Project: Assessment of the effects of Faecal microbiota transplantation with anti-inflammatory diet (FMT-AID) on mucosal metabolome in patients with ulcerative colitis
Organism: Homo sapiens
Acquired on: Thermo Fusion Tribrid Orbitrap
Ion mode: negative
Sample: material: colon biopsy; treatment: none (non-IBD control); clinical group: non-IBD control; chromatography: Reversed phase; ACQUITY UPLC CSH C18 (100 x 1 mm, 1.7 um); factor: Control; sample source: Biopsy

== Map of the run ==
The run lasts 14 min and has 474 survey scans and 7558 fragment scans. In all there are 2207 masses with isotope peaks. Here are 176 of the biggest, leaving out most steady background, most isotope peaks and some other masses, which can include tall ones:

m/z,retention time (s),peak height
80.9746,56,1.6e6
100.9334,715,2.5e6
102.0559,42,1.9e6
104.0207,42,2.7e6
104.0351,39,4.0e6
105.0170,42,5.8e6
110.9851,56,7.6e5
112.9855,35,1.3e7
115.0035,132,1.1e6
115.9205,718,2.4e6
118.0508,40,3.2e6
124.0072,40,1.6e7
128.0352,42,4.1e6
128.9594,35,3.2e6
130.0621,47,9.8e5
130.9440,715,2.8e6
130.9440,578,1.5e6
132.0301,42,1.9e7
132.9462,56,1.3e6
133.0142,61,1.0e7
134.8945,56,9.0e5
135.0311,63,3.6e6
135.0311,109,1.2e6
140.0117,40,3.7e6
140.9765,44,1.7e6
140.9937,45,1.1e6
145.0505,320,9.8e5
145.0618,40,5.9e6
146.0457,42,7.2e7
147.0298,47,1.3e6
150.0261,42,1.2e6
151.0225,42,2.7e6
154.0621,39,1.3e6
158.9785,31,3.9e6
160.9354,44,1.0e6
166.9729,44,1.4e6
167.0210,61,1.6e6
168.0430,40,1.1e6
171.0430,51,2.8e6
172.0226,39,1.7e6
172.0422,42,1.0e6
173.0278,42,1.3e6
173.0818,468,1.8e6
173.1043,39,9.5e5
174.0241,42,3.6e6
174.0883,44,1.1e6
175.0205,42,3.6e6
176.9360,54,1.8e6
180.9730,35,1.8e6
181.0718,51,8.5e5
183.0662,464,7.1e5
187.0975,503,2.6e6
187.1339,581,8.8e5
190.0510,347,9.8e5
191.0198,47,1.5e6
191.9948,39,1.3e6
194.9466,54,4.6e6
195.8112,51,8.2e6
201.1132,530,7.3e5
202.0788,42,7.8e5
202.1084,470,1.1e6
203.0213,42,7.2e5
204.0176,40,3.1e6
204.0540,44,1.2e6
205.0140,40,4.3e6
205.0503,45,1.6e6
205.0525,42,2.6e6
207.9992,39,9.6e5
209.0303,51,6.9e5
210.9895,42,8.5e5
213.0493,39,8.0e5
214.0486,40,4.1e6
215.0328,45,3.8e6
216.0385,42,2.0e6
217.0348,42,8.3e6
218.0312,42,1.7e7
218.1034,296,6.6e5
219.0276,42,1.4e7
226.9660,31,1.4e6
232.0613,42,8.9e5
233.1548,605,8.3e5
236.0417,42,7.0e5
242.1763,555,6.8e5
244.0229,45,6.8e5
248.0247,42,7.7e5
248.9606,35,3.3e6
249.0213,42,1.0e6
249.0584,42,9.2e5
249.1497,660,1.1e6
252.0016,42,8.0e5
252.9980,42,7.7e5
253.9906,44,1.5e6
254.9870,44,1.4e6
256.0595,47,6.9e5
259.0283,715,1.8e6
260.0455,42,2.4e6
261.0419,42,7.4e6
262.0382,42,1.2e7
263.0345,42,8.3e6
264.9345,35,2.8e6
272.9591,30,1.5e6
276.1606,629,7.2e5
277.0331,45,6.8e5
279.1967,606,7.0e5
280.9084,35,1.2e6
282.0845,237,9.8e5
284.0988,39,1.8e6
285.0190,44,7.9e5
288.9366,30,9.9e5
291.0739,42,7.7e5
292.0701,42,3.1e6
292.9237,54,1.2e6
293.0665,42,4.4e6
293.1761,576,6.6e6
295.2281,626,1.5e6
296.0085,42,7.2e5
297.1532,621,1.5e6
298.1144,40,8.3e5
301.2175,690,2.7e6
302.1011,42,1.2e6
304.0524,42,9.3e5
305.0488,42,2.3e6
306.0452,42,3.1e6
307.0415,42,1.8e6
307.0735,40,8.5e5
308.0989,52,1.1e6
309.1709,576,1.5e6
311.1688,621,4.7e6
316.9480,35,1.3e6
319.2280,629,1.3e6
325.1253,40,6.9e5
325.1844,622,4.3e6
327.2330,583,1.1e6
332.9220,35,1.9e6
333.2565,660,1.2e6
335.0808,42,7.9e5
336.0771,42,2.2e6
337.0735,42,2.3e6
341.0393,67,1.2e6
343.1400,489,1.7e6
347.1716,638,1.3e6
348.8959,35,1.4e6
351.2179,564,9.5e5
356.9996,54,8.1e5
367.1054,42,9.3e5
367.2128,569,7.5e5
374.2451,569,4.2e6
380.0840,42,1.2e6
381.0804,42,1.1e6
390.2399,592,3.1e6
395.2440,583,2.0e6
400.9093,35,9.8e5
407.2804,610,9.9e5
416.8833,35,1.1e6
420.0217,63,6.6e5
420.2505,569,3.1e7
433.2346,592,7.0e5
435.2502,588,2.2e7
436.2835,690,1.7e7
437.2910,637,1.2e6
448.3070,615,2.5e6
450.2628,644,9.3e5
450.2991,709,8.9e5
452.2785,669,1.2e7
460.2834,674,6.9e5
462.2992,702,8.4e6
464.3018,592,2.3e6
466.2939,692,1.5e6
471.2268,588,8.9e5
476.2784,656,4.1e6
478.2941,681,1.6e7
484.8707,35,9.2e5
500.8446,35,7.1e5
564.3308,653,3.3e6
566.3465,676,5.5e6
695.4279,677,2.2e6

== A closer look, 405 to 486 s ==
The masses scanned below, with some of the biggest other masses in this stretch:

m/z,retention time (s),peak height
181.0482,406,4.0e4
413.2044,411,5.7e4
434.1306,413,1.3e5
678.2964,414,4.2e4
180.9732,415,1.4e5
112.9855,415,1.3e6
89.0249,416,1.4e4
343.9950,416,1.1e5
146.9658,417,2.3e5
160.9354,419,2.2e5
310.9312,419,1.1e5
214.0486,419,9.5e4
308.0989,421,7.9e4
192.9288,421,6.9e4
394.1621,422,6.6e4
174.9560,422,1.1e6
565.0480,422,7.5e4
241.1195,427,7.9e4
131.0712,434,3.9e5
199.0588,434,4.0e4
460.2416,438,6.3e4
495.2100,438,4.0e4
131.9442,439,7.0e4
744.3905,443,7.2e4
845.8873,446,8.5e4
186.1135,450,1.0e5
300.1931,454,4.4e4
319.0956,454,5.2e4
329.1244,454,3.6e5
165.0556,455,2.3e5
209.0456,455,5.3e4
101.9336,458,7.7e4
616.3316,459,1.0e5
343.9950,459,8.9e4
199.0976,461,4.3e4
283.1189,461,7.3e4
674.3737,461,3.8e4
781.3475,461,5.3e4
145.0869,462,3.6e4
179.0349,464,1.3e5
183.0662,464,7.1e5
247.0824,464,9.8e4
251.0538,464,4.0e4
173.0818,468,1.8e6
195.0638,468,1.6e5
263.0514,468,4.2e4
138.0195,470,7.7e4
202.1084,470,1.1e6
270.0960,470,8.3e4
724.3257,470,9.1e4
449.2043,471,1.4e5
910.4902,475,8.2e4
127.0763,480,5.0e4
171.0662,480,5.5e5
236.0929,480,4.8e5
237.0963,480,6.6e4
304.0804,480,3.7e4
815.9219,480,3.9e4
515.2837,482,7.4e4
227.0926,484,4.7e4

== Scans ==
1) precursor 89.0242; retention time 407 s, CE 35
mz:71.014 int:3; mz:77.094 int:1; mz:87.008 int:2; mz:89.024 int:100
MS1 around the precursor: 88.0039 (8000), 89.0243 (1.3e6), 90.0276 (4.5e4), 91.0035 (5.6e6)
Best ion formula, uncertain: C3H5O3-.

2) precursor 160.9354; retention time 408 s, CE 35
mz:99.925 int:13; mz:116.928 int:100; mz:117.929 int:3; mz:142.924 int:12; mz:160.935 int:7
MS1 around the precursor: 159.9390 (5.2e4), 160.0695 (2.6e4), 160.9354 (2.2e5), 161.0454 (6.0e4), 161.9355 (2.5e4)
Reads as inorganic or metal-containing ion.

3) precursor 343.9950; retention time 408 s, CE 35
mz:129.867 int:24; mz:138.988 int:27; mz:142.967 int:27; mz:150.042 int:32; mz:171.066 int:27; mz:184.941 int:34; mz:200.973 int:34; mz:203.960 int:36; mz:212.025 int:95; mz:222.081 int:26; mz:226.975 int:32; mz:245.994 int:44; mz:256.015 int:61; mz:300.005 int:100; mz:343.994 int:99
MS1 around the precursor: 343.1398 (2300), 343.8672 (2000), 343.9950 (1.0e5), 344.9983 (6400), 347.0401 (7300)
Precursor loses CO2 to 300.005.

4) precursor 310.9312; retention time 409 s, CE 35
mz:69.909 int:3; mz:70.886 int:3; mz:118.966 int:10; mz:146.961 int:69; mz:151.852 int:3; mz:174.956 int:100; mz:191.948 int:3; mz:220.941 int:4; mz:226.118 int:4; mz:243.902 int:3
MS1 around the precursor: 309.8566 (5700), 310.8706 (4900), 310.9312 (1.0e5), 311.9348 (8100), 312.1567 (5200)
Reads as inorganic or metal-containing ion.

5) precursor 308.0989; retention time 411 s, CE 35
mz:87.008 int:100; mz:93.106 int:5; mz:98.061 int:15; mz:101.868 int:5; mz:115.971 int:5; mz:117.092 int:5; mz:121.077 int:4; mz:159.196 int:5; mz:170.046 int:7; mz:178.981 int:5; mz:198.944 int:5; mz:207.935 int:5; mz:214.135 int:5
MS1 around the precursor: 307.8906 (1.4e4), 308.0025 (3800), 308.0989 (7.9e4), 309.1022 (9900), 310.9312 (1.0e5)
[M-H]- of C11H19NO9, probably N-acetylneuraminate, CC(=O)NC1C(O)CC(O)(C(=O)O)OC1C(O)C(O)CO. Class: Organooxygen compounds. This scan alone may not settle the call.
Possible structures for C11H19NO9 [M-H]- (probability):
- N-acetylneuraminate, CC(=O)NC1C(O)CC(O)(C(=O)O)OC1C(O)C(O)CO (0.75)
- Aceneuramic acid, CC(=O)NC(C(O)CC(=O)C(=O)O)C(O)C(O)C(O)CO (0.05)
- none of these (0.20)
Peaks:
- 87.008 = C3H3O3-
- 98.061 = C5H8NO-
- 117.092 = C6H13O2-
- 170.046 = C7H8NO4-

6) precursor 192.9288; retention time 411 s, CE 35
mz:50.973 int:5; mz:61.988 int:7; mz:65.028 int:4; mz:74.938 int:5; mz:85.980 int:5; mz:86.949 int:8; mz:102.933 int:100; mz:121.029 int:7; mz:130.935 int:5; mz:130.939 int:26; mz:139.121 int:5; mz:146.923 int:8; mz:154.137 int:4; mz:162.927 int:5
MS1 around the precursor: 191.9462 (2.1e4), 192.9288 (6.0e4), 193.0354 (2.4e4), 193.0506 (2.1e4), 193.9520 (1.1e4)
Reads as inorganic or metal-containing ion.

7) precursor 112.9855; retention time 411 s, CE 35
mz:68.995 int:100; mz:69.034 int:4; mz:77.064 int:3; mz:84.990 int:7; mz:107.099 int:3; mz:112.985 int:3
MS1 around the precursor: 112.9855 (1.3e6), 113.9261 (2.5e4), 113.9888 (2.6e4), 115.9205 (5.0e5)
[M-H]- of C2HF3O2, probably Trifluoroacetic acid, O=C(O)C(F)(F)F. Class: Carboxylic acids and derivatives.
Possible structures for C2HF3O2 [M-H]- (probability):
- Trifluoroacetic acid, O=C(O)C(F)(F)F (0.81)
- none of these (0.19)
Peaks:
- 68.995 = CF3- (CO2 lost)
- 84.990 = CF3O- (CO lost)
- 112.985 = precursor

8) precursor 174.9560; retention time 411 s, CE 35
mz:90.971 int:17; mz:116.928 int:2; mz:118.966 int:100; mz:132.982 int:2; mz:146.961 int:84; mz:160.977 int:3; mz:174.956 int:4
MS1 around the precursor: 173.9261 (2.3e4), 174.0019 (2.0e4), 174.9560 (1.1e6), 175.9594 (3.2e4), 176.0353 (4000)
Probably not a sample metabolite as such: calcium adduct ion, CaC3H3O6-.

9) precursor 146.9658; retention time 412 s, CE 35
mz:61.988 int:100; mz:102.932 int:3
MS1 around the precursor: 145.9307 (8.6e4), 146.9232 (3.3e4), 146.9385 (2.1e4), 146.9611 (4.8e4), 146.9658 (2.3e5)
Reads as inorganic or metal-containing ion. This scan alone may not settle the call.

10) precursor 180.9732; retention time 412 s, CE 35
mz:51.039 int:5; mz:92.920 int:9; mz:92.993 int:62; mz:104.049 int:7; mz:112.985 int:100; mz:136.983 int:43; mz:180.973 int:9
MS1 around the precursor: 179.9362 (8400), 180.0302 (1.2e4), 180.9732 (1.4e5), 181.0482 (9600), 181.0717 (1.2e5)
[M-H+HCOONa]- of C2HF3O2, probably Trifluoroacetic acid, O=C(O)C(F)(F)F. Class: Carboxylic acids and derivatives. This ion alone may not settle the call. The spectrum may be mixed.
Peaks:
- 112.985 = C2F3O2- (CHNaO2 lost)
- 136.983 = C2HF3NaO2- (CO2 lost)
- 180.973 = precursor

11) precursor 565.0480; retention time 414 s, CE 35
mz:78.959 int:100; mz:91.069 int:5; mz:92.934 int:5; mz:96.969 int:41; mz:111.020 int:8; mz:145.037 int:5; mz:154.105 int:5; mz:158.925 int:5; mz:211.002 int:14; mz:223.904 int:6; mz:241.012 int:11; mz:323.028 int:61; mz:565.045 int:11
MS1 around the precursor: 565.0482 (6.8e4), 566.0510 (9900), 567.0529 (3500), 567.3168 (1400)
C15H24N2O17P2, seen as [M-H]-. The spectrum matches Uridine diphosphate glucose, c1(=O)nc(O)ccn1C1OC(COP(=O)(O)OP(=O)(O)OC2OC(CO)C(O)C(O)C2O)C(O)C1O (MSI level 2). Stereochemistry is not determined. Belongs to Nucleosides, nucleotides, and analogues > Pyrimidine nucleotides.
Peaks:
- 78.959 = O3P-
- 96.969 = H2O4P-
- 111.020 = C4H3N2O2-
- 211.002 = C5H8O7P-
- 323.028 = C9H12N2O9P-
- 565.045 = precursor

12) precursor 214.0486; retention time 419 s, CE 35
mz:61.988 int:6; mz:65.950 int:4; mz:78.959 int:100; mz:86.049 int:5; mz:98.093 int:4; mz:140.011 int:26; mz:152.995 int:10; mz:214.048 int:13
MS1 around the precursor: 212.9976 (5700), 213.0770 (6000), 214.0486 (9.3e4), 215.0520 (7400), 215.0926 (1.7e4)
The ion is C5H13NO6P-. Class: Glycerophospholipids.
Peaks:
- 78.959 = O3P-
- 140.011 = C2H7NO4P- (C3H6O2 lost)
- 152.995 = C3H6O5P- (C2H7NO lost)
- 214.048 = precursor

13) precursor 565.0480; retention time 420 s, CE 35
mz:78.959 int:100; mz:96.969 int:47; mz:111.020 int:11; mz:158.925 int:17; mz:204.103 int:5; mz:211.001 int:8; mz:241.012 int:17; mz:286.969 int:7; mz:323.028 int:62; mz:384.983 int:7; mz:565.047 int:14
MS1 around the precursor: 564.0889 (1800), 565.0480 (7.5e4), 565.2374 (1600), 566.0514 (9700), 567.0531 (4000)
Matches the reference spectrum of Uridine diphosphate glucose. Formula C15H24N2O17P2, ion [M-H]-, structure C(OP(=O)(O)OP(=O)(O)OC1OC(CO)C(O)C(O)C1O)C1OC(n2ccc(O)nc2=O)C(O)C1O. Isomers are not excluded.
Peaks:
- 78.959 = O3P-
- 96.969 = H2O4P-
- 111.020 = C4H3N2O2-
- 211.001 = C5H8O7P-
- 241.012 = C6H10O8P-
- 323.028 = C9H12N2O9P-
- 384.983 = C9H11N2O11P2-
- 565.047 = precursor

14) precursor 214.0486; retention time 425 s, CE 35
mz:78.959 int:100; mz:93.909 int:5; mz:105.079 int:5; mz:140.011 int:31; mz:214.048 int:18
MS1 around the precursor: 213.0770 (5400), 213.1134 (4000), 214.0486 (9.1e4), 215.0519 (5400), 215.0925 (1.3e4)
The ion is C5H13NO6P-.
Peaks:
- 78.959 = O3P-
- 140.011 = C2H7NO4P- (C3H6O2 lost)
- 214.048 = precursor

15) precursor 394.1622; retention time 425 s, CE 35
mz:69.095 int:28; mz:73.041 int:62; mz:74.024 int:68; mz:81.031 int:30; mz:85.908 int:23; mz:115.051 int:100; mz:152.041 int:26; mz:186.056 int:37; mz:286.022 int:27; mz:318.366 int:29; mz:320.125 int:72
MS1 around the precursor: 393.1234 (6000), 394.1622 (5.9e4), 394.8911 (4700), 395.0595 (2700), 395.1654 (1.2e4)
The ion is C18H24N3O7-. This scan alone may not settle the call.
Peaks:
- 73.041 = C2H5N2O-
- 74.024 = C2H4NO2-
- 115.051 = C4H7N2O2-
- 186.056 = C11H8NO2-
- 320.125 = C15H18N3O5- (C3H6O2 lost)

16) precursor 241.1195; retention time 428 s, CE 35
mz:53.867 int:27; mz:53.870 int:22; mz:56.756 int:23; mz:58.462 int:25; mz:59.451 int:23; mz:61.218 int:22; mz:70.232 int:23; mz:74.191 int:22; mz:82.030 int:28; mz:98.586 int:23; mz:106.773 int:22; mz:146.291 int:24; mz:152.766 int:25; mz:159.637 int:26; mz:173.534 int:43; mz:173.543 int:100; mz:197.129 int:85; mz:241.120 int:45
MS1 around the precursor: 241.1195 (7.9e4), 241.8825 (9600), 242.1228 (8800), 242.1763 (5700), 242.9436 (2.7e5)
Ion C11H17N2O4-, likely [M-H]- of C11H18N2O4; structure open. Much of the strong signal is not assigned to this ion.

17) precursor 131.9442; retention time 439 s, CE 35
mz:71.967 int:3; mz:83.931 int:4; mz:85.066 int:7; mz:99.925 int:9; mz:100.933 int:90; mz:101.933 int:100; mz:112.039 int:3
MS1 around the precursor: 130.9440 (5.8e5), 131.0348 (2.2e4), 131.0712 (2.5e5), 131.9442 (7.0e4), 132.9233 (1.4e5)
Reads as inorganic or metal-containing ion.

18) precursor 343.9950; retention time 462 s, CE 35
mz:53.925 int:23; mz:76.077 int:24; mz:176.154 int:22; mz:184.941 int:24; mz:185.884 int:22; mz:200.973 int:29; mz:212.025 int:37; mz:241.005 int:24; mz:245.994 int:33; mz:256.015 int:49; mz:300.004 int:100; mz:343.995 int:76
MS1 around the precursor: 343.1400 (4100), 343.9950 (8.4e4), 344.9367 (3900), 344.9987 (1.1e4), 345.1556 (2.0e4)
Precursor loses CO2 to 300.004.

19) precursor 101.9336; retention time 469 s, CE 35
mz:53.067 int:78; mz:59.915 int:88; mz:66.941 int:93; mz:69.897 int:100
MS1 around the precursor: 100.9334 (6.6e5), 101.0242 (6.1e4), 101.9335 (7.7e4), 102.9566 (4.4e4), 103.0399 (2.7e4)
Reads as inorganic or metal-containing ion.

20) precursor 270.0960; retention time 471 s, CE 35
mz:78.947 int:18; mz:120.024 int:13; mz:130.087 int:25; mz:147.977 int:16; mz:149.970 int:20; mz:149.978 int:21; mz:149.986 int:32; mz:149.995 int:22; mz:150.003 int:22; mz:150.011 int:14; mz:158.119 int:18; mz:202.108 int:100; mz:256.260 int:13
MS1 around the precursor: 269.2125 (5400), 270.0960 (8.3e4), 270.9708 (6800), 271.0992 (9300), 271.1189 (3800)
Ion C10H17NNaO6-, likely [M-H+HCOONa]- of C9H17NO4; structure open. This ion alone may not settle the call.
Peaks:
- 130.087 = C6H12NO2-
- 150.003 = CH5NNaO6-
- 158.119 = C8H16NO2-
- 202.108 = C9H16NO4- (CHNaO2 lost)

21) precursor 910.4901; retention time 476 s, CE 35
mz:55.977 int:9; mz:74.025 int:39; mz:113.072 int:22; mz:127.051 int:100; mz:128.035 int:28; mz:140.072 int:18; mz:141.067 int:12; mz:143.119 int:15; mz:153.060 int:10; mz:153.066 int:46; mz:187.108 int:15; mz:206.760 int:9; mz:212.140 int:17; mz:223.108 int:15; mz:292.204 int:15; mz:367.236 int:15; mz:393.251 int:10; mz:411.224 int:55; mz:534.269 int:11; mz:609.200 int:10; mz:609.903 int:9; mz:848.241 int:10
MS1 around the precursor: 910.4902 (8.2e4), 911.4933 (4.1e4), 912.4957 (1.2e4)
Unknown.

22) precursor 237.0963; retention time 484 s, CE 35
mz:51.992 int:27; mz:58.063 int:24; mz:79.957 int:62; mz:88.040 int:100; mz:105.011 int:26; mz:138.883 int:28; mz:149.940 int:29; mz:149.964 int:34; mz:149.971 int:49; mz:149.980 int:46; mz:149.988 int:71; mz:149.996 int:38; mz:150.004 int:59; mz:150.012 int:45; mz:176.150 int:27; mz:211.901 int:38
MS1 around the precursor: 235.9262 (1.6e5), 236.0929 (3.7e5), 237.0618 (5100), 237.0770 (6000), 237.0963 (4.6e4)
The ion is C12H14NO4-. The selected precursor is its M+1 isotope peak.

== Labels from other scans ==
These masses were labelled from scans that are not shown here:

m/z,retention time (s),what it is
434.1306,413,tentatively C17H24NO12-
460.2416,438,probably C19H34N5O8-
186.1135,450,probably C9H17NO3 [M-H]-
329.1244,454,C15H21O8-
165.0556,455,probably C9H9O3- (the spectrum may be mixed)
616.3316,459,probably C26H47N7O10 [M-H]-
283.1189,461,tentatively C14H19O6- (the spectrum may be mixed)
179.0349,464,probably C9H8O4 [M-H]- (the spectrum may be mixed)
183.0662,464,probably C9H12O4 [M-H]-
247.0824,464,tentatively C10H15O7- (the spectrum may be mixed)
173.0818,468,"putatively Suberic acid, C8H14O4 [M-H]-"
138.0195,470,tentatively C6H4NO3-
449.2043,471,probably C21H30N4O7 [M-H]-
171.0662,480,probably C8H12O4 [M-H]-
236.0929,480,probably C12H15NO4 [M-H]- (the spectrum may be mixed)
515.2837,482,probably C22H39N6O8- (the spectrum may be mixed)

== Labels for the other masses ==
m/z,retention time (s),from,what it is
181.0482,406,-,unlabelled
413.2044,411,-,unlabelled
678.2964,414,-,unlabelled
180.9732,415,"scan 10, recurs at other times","likely Trifluoroacetic acid, C2HF3O2 [M-H+HCOONa]- (the spectrum may be mixed), usually a lab contaminant (perhaps background, or a peak's tail)"
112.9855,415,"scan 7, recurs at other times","likely Trifluoroacetic acid, C2HF3O2 [M-H]-, usually a lab contaminant (perhaps background, or a peak's tail)"
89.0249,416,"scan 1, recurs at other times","tentatively C3H5O3- (perhaps background, or a peak's tail)"
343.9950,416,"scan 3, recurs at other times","unlabelled (perhaps background, or a peak's tail)"
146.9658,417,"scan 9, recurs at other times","probably an inorganic or metal-containing ion (perhaps background, or a peak's tail)"
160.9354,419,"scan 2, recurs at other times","probably an inorganic or metal-containing ion (perhaps background, or a peak's tail)"
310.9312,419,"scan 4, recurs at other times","probably an inorganic or metal-containing ion (perhaps background, or a peak's tail)"
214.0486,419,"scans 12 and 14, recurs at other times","C5H13NO6P- (perhaps background, or a peak's tail)"
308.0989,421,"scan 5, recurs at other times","likely N-acetylneuraminate, C11H19NO9 [M-H]- (perhaps background, or a peak's tail)"
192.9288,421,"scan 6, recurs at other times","probably an inorganic or metal-containing ion (perhaps background, or a peak's tail)"
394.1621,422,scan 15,probably C18H24N3O7-
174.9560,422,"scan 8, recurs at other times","probably a calcium adduct ion (perhaps background, or a peak's tail)"
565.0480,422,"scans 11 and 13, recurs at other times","putatively Uridine diphosphate glucose or an isomer, C15H24N2O17P2 [M-H]- (perhaps background, or a peak's tail)"
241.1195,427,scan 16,probably C11H18N2O4 [M-H]- (the spectrum may be mixed)
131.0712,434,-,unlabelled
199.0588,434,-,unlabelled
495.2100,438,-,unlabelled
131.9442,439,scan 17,probably an inorganic or metal-containing ion
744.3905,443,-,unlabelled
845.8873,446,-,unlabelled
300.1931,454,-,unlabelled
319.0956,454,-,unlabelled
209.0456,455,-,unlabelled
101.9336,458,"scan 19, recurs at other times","probably an inorganic or metal-containing ion (perhaps background, or a peak's tail)"
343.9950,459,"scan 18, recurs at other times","unlabelled (perhaps background, or a peak's tail)"
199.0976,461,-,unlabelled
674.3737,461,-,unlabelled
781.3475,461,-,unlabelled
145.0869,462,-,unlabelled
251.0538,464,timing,probably [M-H+HCOONa]- of the molecule that gives 183.0662 (C9H12O4)
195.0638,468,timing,probably [M+Na-2H]- of the molecule that gives 173.0818 (putatively Suberic acid)
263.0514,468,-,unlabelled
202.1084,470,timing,probably [M-H]- of the molecule that gives 270.0960 (C9H17NO4)
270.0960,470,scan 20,probably C9H17NO4 [M-H+HCOONa]-
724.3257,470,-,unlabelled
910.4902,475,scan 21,unlabelled
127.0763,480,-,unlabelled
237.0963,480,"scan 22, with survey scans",probably an isotope peak of 236.0929
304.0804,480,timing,probably [M-H+HCOONa]- of the molecule that gives 236.0929 (C12H15NO4)
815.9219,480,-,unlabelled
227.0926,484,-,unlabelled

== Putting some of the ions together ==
- At 464 s, 2 masses probably come from one molecule, C9H12O4: 183.0662 [M-H]- and 251.0538 [M-H+HCOONa]-.
- At 468 s, 2 masses probably come from one molecule, putatively Suberic acid (C8H14O4): 173.0818 [M-H]- and 195.0638 [M+Na-2H]-.
- At 470 s, 2 masses probably come from one molecule, C9H17NO4: 270.0960 [M-H+HCOONa]- and 202.1084 [M-H]-.
- At 480 s, 2 masses probably come from one molecule, C12H15NO4: 236.0929 [M-H]- and 304.0804 [M-H+HCOONa]-.